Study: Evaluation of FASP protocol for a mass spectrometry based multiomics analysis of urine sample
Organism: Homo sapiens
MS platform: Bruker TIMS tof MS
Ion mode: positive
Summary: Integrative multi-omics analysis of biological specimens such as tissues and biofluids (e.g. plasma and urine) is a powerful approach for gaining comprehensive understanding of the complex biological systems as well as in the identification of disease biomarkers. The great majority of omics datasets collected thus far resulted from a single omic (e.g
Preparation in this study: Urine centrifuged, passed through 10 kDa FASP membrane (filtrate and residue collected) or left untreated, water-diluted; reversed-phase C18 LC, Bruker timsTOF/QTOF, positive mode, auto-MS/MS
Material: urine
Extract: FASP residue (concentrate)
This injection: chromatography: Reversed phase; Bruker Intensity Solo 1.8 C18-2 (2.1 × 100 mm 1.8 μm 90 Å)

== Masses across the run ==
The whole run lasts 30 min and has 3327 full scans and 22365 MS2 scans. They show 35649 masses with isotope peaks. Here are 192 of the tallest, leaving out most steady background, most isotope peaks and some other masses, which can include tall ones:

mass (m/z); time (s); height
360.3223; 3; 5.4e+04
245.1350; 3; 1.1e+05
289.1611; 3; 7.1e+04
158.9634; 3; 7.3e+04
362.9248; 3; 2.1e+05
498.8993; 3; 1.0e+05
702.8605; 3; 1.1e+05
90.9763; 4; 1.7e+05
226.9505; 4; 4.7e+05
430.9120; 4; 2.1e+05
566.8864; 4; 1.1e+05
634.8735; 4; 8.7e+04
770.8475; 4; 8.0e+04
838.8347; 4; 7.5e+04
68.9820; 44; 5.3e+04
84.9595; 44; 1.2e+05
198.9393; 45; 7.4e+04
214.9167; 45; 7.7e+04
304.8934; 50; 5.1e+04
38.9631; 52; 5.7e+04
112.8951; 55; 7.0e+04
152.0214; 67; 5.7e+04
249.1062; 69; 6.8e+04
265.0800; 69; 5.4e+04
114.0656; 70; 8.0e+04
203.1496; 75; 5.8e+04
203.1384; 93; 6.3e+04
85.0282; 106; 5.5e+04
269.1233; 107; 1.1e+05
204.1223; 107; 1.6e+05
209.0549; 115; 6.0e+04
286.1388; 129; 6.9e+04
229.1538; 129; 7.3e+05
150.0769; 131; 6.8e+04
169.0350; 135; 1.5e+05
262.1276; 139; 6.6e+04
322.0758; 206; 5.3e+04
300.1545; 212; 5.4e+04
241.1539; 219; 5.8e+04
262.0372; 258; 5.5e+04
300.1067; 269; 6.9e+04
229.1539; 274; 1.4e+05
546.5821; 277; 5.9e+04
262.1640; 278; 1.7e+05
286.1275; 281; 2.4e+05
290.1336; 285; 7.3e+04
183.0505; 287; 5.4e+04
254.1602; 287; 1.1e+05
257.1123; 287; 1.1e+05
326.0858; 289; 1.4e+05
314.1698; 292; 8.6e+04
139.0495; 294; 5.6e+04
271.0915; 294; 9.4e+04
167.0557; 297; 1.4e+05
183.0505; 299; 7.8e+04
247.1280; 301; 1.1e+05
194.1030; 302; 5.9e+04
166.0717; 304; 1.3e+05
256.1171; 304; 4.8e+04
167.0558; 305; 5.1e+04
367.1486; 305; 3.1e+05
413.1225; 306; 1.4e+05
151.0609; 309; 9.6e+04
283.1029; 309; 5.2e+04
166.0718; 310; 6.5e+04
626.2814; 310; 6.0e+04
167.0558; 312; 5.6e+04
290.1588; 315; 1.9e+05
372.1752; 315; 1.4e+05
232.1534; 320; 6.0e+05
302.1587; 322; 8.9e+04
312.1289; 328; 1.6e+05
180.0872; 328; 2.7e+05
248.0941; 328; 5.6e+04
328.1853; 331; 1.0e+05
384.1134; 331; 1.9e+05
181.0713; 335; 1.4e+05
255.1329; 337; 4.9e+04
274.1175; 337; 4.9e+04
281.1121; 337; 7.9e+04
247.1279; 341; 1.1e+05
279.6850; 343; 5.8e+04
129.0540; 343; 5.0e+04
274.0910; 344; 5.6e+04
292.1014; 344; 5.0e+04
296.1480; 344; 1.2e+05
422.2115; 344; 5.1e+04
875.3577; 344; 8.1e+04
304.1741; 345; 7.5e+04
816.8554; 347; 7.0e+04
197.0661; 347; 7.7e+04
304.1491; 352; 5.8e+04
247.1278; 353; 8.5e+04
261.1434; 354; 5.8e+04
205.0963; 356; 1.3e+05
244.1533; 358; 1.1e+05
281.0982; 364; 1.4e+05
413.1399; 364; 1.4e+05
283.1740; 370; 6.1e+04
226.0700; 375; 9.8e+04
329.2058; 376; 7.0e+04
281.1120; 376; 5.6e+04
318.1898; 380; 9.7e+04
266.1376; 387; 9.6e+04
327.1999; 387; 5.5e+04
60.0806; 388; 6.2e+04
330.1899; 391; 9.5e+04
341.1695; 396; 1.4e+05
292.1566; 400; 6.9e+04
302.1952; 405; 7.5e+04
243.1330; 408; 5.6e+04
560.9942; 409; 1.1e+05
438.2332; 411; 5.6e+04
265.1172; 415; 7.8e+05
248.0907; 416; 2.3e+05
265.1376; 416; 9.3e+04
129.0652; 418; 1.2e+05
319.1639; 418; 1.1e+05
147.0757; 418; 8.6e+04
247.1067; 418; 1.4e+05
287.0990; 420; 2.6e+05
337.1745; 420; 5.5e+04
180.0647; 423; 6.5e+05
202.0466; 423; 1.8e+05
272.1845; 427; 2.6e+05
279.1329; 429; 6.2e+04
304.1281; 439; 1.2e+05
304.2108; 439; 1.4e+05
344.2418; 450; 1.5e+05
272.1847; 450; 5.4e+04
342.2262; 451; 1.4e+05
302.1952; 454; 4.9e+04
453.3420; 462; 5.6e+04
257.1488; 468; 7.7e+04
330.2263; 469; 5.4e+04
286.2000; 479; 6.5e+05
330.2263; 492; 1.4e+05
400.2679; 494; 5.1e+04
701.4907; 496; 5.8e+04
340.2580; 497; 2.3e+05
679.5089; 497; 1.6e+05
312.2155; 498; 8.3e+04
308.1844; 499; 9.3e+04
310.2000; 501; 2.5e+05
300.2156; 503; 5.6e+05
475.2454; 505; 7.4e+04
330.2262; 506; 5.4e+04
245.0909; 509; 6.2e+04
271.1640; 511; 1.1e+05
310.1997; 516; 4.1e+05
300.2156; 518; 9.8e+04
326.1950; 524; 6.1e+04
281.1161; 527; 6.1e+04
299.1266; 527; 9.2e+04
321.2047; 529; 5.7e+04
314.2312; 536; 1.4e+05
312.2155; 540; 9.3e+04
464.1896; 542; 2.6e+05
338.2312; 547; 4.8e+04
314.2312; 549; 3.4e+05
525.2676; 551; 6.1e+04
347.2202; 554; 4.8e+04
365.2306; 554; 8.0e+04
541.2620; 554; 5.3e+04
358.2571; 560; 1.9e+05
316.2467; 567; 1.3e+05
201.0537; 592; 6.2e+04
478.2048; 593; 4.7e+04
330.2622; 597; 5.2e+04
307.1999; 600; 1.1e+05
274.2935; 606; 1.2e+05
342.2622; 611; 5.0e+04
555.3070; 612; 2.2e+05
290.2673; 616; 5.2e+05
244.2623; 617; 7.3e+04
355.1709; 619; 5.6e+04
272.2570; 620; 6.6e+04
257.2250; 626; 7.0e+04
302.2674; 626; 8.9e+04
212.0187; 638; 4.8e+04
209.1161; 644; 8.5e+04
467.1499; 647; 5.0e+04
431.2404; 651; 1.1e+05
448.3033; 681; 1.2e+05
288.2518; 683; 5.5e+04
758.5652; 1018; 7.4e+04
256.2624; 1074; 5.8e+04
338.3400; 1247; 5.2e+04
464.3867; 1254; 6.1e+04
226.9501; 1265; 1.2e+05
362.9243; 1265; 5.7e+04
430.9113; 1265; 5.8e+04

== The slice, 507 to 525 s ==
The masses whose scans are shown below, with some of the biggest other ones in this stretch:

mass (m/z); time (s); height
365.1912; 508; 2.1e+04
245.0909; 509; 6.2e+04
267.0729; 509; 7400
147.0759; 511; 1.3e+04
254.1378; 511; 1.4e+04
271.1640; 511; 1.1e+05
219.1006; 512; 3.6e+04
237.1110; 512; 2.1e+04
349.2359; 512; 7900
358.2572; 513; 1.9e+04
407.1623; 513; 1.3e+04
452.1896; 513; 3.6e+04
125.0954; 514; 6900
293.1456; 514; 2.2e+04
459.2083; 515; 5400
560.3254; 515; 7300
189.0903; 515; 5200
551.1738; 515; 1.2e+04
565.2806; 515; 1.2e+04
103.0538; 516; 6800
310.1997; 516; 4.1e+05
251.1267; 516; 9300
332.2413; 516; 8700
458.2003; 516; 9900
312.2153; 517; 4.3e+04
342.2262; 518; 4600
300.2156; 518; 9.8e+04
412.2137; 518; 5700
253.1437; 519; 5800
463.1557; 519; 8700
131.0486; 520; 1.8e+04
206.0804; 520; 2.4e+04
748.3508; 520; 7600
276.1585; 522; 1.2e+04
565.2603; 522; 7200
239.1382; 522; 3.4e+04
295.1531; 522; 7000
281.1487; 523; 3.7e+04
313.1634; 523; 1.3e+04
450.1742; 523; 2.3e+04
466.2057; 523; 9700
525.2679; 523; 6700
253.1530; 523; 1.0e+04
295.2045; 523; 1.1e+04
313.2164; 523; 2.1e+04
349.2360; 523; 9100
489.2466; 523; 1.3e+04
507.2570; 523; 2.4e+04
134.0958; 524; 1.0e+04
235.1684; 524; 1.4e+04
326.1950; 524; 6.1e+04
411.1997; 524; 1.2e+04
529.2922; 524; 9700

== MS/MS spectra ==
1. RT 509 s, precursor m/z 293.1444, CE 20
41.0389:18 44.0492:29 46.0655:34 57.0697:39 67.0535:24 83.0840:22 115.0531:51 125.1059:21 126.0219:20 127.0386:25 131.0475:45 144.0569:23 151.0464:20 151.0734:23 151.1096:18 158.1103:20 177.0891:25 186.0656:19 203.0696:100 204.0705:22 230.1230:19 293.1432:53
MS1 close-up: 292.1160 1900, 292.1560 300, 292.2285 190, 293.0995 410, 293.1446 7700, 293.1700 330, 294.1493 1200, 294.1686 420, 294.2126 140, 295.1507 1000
Low-mass fragments fit 67.0535 C5H7+, 57.0697 C4H9+, 46.0655 C2H8N+, 44.0492 C2H6N+, 41.0389 C3H5+.

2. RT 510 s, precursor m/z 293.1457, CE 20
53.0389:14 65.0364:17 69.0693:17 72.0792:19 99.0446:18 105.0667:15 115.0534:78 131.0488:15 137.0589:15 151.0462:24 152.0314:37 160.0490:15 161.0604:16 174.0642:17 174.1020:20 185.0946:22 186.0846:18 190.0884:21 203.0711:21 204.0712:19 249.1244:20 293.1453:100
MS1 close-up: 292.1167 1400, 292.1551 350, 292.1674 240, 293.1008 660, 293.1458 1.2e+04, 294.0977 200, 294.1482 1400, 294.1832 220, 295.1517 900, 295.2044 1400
A weak lead: FA 8:1 amide of glutamine, C13H22N2O4, [M+Na]+. This ion alone may not settle the call.
Peak assignments: m/z 53.0389 C4H5+; m/z 69.0693 C5H9+; m/z 99.0446 C5H7O2+ (C8H15N2NaO2 lost); m/z 115.0534 C9H7+; m/z 131.0488 C9H7O+; m/z 137.0589 C8H9O2+ (C5H13N2NaO2 lost); m/z 152.0314 C5H7NNaO3+ (C8H15NO lost); m/z 160.0490 C8H9NaO2+•; m/z 174.0642 C9H11NaO2+•; m/z 293.1453 C13H22N2NaO4+ (precursor)

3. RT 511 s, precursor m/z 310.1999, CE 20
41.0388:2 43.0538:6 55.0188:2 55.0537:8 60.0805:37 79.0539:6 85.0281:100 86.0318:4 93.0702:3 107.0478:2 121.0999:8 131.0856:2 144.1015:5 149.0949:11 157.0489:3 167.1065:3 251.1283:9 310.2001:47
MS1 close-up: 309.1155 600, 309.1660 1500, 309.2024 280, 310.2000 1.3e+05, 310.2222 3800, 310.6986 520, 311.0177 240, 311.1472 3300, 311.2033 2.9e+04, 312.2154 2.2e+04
[M+H]+ of CAR 10:3, C17H27NO4 (rule-based lipid annotation). The chain is known only by its carbons and double bonds.
Peak assignments: m/z 43.0538 C3H7+; m/z 55.0537 C4H7+; m/z 60.0805 C3H10N+; m/z 79.0539 C6H7+; m/z 85.0281 C4H5O2+; m/z 121.0999 C9H13+ (C8H15NO4 lost); m/z 144.1015 C7H14NO2+ (C10H14O2 lost); m/z 149.0949 C10H13O+ (C7H15NO3 lost); m/z 310.2001 C17H28NO4+ (precursor)

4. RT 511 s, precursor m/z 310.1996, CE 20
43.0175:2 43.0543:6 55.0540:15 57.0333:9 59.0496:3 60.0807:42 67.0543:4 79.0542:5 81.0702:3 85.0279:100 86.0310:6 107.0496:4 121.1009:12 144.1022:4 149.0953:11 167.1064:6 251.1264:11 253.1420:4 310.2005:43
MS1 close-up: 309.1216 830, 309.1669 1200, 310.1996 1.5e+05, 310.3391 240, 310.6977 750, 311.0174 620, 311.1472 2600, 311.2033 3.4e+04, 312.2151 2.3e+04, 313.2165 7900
Fragments are those of a acylcarnitine. Mass fits CAR 10:3, C17H27NO4, as [M+H]+.
Peak assignments: m/z 43.0543 C3H7+; m/z 55.0540 C4H7+; m/z 57.0333 C3H5O+; m/z 60.0807 C3H10N+; m/z 67.0543 C5H7+; m/z 79.0542 C6H7+; m/z 85.0279 C4H5O2+; m/z 121.1009 C9H13+ (C8H15NO4 lost); m/z 144.1022 C7H14NO2+ (C10H14O2 lost); m/z 149.0953 C10H13O+ (C7H15NO3 lost); m/z 167.1064 C10H15O2+ (C7H13NO2 lost); m/z 251.1264 C14H19O4+ (C3H9N lost); m/z 310.2005 C17H28NO4+ (precursor)

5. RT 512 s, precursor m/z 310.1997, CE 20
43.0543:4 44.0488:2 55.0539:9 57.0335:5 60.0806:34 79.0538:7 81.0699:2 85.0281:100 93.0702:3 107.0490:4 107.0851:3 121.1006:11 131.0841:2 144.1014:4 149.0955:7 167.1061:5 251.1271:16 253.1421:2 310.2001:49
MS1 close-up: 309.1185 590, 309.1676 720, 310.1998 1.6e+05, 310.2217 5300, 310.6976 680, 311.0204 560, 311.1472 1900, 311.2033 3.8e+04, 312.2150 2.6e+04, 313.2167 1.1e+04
acylcarnitine; CAR 10:3; C17H27NO4; [M+H]+.
Peak assignments: m/z 55.0539 C4H7+; m/z 57.0335 C3H5O+; m/z 60.0806 C3H10N+; m/z 79.0538 C6H7+; m/z 85.0281 C4H5O2+; m/z 107.0490 C7H7O+; m/z 121.1006 C9H13+ (C8H15NO4 lost); m/z 144.1014 C7H14NO2+ (C10H14O2 lost); m/z 149.0955 C10H13O+ (C7H15NO3 lost); m/z 167.1061 C10H15O2+ (C7H13NO2 lost); m/z 251.1271 C14H19O4+ (C3H9N lost); m/z 310.2001 C17H28NO4+ (precursor)

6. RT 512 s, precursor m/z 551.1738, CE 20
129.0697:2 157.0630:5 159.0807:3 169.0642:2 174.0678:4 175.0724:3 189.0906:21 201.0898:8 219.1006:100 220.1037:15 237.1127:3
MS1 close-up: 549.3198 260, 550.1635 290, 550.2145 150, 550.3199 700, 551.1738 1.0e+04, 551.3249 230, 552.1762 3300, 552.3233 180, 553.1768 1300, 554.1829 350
Not annotated.

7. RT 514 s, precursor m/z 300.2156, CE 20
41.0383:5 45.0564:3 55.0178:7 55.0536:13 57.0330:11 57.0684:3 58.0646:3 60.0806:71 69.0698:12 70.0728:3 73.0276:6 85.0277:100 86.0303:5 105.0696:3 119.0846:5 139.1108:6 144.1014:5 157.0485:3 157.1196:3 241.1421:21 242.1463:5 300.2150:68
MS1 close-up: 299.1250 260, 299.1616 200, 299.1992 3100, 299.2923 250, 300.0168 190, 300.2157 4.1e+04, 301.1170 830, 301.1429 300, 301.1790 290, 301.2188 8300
CAR 9:1, C16H29NO4, [M+H]+; acylcarnitine by its class-specific fragments.
Peak assignments: m/z 41.0383 C3H5+; m/z 55.0178 C3H3O+; m/z 55.0536 C4H7+; m/z 57.0330 C3H5O+; m/z 60.0806 C3H10N+; m/z 69.0698 C5H9+; m/z 73.0276 C3H5O2+; m/z 85.0277 C4H5O2+; m/z 119.0846 C9H11+; m/z 139.1108 C9H15O+ (C7H15NO3 lost); m/z 144.1014 C7H14NO2+ (C9H16O2 lost); m/z 241.1421 C13H21O4+ (C3H9N lost); m/z 300.2150 C16H30NO4+ (precursor)

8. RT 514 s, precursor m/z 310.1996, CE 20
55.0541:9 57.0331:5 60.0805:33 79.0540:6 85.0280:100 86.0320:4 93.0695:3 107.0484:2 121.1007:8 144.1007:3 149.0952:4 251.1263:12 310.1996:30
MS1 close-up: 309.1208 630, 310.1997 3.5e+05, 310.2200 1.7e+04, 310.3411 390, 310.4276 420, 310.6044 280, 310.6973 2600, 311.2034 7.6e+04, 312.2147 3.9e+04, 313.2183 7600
Fragments are those of a acylcarnitine. Mass fits CAR 10:3, C17H27NO4, as [M+H]+.
Peak assignments: m/z 55.0541 C4H7+; m/z 57.0331 C3H5O+; m/z 60.0805 C3H10N+; m/z 79.0540 C6H7+; m/z 85.0280 C4H5O2+; m/z 121.1007 C9H13+ (C8H15NO4 lost); m/z 251.1263 C14H19O4+ (C3H9N lost); m/z 310.1996 C17H28NO4+ (precursor)

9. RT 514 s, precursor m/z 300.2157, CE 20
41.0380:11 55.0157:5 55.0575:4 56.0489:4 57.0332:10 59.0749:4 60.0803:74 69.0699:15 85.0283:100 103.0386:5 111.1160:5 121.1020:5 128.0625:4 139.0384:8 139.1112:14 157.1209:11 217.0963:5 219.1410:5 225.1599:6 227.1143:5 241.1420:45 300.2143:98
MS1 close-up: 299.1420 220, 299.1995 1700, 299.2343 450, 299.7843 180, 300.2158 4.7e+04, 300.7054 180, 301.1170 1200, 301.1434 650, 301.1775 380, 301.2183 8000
CAR 9:1, C16H29NO4, [M+H]+; acylcarnitine by its class-specific fragments.
Peak assignments: m/z 41.0380 C3H5+; m/z 56.0489 C3H6N+; m/z 57.0332 C3H5O+; m/z 60.0803 C3H10N+; m/z 69.0699 C5H9+; m/z 85.0283 C4H5O2+; m/z 103.0386 C4H7O3+ (C12H23NO lost); m/z 111.1160 C8H15+ (C8H15NO4 lost); m/z 139.0384 C7H7O3+; m/z 139.1112 C9H15O+ (C7H15NO3 lost); m/z 157.1209 C9H17O2+ (C7H13NO2 lost); m/z 241.1420 C13H21O4+ (C3H9N lost); m/z 300.2143 C16H30NO4+ (precursor)

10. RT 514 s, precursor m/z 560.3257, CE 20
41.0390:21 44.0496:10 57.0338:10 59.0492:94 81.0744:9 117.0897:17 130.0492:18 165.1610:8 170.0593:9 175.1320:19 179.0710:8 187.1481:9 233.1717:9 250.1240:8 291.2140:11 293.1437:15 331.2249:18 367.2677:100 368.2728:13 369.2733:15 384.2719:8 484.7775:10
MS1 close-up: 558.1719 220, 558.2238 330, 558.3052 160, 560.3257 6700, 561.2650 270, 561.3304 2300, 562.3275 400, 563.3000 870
Low-mass fragments fit 130.0492 C5H8NO3+, 59.0492 C3H7O+, 57.0338 C3H5O+, 44.0496 C2H6N+, 41.0390 C3H5+.

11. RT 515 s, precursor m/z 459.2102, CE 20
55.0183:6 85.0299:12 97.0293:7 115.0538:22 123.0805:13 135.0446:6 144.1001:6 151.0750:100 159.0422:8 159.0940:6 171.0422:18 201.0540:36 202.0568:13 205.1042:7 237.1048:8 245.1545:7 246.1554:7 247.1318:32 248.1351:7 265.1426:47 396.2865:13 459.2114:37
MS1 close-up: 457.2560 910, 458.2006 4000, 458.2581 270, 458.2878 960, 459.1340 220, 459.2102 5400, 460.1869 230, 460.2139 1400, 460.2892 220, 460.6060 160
Low-mass fragments fit 151.0750 C9H11O2+, 123.0805 C8H11O+, 115.0538 C9H7+, 55.0183 C3H3O+.

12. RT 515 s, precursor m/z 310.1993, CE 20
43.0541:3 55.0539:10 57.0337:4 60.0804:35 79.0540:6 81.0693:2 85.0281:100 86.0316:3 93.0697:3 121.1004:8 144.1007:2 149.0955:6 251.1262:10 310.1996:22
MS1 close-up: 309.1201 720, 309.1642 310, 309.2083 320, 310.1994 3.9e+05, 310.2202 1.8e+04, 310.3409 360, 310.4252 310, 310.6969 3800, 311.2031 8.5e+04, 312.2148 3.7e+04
Level 3: CAR 10:3 | C17H27NO4 | [M+H]+.
Peak assignments: m/z 55.0539 C4H7+; m/z 57.0337 C3H5O+; m/z 60.0804 C3H10N+; m/z 79.0540 C6H7+; m/z 85.0281 C4H5O2+; m/z 121.1004 C9H13+ (C8H15NO4 lost); m/z 149.0955 C10H13O+ (C7H15NO3 lost); m/z 251.1262 C14H19O4+ (C3H9N lost); m/z 310.1996 C17H28NO4+ (precursor)

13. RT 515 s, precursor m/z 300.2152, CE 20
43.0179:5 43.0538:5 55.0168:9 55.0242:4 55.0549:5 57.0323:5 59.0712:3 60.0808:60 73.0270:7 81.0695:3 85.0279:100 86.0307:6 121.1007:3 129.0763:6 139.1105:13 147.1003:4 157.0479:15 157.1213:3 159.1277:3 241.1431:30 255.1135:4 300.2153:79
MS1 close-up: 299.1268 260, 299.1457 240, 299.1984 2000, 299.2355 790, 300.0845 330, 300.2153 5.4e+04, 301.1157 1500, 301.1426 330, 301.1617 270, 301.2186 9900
Fragments are those of a acylcarnitine. Mass fits CAR 9:1, C16H29NO4, as [M+H]+.
Peak assignments: m/z 43.0179 C2H3O+; m/z 43.0538 C3H7+; m/z 55.0168 C3H3O+; m/z 55.0549 C4H7+; m/z 60.0808 C3H10N+; m/z 85.0279 C4H5O2+; m/z 139.1105 C9H15O+ (C7H15NO3 lost); m/z 157.0479 C7H9O4+ (C9H21N lost); m/z 241.1431 C13H21O4+ (C3H9N lost); m/z 300.2153 C16H30NO4+ (precursor)

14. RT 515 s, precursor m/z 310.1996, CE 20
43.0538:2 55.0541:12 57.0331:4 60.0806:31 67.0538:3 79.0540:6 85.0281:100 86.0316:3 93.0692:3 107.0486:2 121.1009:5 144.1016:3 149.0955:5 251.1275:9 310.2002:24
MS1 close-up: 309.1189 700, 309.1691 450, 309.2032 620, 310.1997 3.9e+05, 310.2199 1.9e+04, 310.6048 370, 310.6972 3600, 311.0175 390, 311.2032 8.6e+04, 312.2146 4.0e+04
Fragments are those of a acylcarnitine. Mass fits CAR 10:3, C17H27NO4, as [M+H]+.
Peak assignments: m/z 55.0541 C4H7+; m/z 57.0331 C3H5O+; m/z 60.0806 C3H10N+; m/z 79.0540 C6H7+; m/z 85.0281 C4H5O2+; m/z 121.1009 C9H13+ (C8H15NO4 lost); m/z 149.0955 C10H13O+ (C7H15NO3 lost); m/z 251.1275 C14H19O4+ (C3H9N lost); m/z 310.2002 C17H28NO4+ (precursor)

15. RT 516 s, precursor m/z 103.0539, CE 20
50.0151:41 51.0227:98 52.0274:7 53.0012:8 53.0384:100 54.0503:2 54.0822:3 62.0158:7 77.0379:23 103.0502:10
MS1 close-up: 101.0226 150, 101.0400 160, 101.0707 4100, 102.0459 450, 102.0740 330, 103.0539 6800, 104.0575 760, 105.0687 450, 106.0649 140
Best ion formula, uncertain: C8H7+.
Peak assignments: m/z 50.0151 C4H2+•; m/z 51.0227 C4H3+ (C4H4 lost); m/z 53.0384 C4H5+ (C4H2 lost); m/z 77.0379 C6H5+ (C2H2 lost)

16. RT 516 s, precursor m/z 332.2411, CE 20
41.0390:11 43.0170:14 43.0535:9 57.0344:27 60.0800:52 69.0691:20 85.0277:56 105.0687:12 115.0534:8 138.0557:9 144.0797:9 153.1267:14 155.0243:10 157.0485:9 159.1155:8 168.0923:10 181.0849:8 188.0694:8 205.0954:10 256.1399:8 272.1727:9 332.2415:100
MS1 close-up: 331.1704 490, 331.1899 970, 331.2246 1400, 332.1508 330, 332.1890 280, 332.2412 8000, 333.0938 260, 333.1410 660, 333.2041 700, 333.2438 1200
CAR 10:0;O, C17H33NO5, [M+H]+; acylcarnitine by its class-specific fragments.
Peak assignments: m/z 41.0390 C3H5+; m/z 43.0170 C2H3O+; m/z 43.0535 C3H7+; m/z 60.0800 C3H10N+; m/z 69.0691 C5H9+; m/z 85.0277 C4H5O2+; m/z 105.0687 C8H9+; m/z 115.0534 C9H7+; m/z 144.0797 C10H10N+; m/z 153.1267 C10H17O+ (C7H17NO4 lost); m/z 157.0485 C7H9O4+; m/z 159.1155 C12H15+; m/z 168.0923 C13H12+•; m/z 181.0849 C10H13O3+; m/z 332.2415 C17H34NO5+ (precursor)

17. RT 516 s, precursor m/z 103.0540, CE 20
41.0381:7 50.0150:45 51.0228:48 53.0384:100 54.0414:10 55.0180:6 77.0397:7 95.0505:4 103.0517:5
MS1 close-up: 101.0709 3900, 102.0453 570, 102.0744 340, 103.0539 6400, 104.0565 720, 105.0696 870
Best ion formula, uncertain: C8H7+.
Peak assignments: m/z 50.0150 C4H2+•; m/z 51.0228 C4H3+ (C4H4 lost); m/z 53.0384 C4H5+ (C4H2 lost)

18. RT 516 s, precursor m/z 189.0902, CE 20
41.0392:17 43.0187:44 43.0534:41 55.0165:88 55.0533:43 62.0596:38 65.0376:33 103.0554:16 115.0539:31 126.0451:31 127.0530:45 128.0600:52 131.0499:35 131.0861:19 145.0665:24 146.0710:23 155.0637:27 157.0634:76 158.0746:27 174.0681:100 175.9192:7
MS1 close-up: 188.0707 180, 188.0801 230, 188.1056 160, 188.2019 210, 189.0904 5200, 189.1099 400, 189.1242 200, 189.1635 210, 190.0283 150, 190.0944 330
Best ion formula, uncertain: C12H13O2+. The call may need more than this one scan.

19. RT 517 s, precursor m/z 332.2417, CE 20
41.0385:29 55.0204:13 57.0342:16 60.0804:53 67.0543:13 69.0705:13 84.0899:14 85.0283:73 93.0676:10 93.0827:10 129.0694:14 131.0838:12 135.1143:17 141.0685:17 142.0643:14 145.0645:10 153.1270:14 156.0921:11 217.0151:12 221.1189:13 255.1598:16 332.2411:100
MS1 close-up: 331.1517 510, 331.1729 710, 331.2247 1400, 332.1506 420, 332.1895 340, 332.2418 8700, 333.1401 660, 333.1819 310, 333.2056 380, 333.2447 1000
CAR 10:0;O, C17H33NO5, [M+H]+; acylcarnitine by its class-specific fragments.
Peak assignments: m/z 41.0385 C3H5+; m/z 57.0342 C3H5O+; m/z 60.0804 C3H10N+; m/z 67.0543 C5H7+; m/z 69.0705 C5H9+; m/z 85.0283 C4H5O2+; m/z 129.0694 C10H9+; m/z 141.0685 C11H9+; m/z 142.0643 C10H8N+; m/z 145.0645 C10H9O+; m/z 153.1270 C10H17O+ (C7H17NO4 lost); m/z 156.0921 C12H12+•; m/z 332.2411 C17H34NO5+ (precursor)

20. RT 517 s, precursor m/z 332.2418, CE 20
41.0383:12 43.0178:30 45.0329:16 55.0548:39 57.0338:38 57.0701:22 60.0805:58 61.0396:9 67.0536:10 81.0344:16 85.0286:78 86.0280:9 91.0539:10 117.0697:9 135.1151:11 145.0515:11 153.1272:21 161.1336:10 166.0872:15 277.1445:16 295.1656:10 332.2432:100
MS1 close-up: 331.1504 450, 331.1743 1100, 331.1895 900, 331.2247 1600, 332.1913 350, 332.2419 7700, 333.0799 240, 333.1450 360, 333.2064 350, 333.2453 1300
[M+H]+ of CAR 10:0;O, C17H33NO5 (rule-based lipid annotation).
Peak assignments: m/z 41.0383 C3H5+; m/z 43.0178 C2H3O+; m/z 45.0329 C2H5O+; m/z 55.0548 C4H7+; m/z 57.0338 C3H5O+; m/z 57.0701 C4H9+; m/z 60.0805 C3H10N+; m/z 67.0536 C5H7+; m/z 85.0286 C4H5O2+; m/z 91.0539 C7H7+; m/z 117.0697 C9H9+; m/z 153.1272 C10H17O+ (C7H17NO4 lost); m/z 332.2432 C17H34NO5+ (precursor)

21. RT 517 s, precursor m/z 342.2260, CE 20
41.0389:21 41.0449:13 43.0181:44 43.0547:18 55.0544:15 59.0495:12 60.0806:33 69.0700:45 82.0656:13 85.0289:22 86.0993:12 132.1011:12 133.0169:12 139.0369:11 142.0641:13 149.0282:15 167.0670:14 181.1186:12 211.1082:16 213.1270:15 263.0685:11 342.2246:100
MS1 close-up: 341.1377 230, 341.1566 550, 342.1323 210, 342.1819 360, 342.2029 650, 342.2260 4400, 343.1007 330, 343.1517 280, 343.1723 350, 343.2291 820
CAR 11:2;O, C18H31NO5, [M+H]+; acylcarnitine by its class-specific fragments. Only the carbons, unsaturation and extra oxygens of the chain are known.
Peak assignments: m/z 41.0389 C3H5+; m/z 43.0181 C2H3O+; m/z 43.0547 C3H7+; m/z 55.0544 C4H7+; m/z 59.0495 C3H7O+; m/z 60.0806 C3H10N+; m/z 69.0700 C5H9+; m/z 82.0656 C5H8N+; m/z 85.0289 C4H5O2+; m/z 132.1011 C6H14NO2+; m/z 142.0641 C10H8N+; m/z 213.1270 C15H17O+; m/z 342.2246 C18H32NO5+ (precursor)

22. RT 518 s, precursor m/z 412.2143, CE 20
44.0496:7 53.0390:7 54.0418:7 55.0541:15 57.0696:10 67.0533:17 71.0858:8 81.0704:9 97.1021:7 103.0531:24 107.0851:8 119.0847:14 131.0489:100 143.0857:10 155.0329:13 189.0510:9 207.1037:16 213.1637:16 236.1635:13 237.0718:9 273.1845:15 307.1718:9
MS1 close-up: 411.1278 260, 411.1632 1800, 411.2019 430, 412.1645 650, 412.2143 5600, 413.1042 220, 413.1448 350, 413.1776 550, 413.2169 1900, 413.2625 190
Low-mass fragments fit 119.0847 C9H11+, 107.0851 C8H11+, 71.0858 C5H11+, 57.0696 C4H9+, 55.0541 C4H7+, 53.0390 C4H5+, 44.0496 C2H6N+.

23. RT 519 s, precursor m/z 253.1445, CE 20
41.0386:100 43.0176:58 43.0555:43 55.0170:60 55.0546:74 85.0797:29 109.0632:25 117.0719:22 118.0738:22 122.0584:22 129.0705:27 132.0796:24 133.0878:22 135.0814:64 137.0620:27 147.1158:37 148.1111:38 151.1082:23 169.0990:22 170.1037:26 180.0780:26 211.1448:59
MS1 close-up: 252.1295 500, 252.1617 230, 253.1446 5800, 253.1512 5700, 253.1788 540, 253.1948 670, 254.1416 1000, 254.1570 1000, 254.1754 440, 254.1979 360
Low-mass fragments fit 148.1111 C10H14N+, 147.1158 C11H15+, 55.0546 C4H7+, 55.0170 C3H3O+, 43.0176 C2H3O+, 41.0386 C3H5+. The spectrum may be mixed.

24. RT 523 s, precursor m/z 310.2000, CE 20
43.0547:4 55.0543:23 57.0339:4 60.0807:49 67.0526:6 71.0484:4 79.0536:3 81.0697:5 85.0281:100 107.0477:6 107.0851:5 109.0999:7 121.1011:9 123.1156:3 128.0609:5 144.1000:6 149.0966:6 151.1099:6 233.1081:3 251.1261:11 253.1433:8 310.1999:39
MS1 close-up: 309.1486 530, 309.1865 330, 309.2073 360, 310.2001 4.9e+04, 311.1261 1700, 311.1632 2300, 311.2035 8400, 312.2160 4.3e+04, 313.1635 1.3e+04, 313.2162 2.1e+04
acylcarnitine; CAR 10:3; C17H27NO4; [M+H]+.
Peak assignments: m/z 43.0547 C3H7+; m/z 55.0543 C4H7+; m/z 60.0807 C3H10N+; m/z 71.0484 C4H7O+; m/z 81.0697 C6H9+; m/z 85.0281 C4H5O2+; m/z 107.0851 C8H11+; m/z 109.0999 C8H13+; m/z 121.1011 C9H13+ (C8H15NO4 lost); m/z 251.1261 C14H19O4+ (C3H9N lost); m/z 253.1433 C14H21O4+ (C3H7N lost); m/z 310.1999 C17H28NO4+ (precursor)

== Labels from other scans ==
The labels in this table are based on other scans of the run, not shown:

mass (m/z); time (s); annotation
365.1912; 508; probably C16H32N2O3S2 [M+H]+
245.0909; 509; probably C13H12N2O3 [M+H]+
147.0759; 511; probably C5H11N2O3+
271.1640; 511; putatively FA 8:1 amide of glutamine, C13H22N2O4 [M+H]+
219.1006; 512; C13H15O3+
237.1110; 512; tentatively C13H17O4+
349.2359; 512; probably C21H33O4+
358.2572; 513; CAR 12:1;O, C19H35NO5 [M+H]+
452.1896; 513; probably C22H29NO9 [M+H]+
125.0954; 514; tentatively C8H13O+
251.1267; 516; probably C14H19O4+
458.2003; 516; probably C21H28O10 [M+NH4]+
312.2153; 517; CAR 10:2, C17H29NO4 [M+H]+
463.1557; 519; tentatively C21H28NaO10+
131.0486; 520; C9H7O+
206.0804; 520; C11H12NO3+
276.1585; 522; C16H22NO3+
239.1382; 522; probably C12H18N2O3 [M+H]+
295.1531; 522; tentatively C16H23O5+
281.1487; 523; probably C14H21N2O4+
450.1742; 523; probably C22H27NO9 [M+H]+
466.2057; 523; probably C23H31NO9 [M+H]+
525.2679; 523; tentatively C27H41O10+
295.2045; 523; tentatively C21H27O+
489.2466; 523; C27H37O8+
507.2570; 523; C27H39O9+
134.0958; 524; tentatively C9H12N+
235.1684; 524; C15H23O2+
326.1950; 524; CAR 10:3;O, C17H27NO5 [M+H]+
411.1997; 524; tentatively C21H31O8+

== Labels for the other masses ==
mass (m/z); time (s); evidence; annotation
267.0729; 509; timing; probably [M+Na]+ of the molecule that gives 245.0909 (C13H12N2O3)
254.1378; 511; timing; probably [M+H-NH3]+ of the molecule that gives 271.1640 (putatively FA 8:1 amide of glutamine)
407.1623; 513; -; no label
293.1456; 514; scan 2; tentatively FA 8:1 amide of glutamine, C13H22N2O4 [M+Na]+
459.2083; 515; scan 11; no label
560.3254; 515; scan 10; no label
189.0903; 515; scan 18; tentatively C12H13O2+
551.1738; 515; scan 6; no label
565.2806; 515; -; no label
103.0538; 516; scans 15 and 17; tentatively C8H7+
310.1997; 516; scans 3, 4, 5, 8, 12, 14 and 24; CAR 10:3, C17H27NO4 [M+H]+
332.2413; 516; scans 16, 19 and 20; CAR 10:0;O, C17H33NO5 [M+H]+
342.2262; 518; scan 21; CAR 11:2;O, C18H31NO5 [M+H]+
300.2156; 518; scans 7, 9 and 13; CAR 9:1, C16H29NO4 [M+H]+
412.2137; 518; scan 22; no label
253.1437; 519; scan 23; no label
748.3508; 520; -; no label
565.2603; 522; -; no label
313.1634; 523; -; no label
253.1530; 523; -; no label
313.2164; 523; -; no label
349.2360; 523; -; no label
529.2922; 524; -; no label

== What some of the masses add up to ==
- At 509 s, 2 masses probably come from one molecule, C13H12N2O3: 245.0909 [M+H]+ and 267.0729 [M+Na]+.
- At 511 s, 2 masses probably come from one molecule, putatively FA 8:1 amide of glutamine (C13H22N2O4): 271.1640 [M+H]+ and 254.1378 [M+H-NH3]+.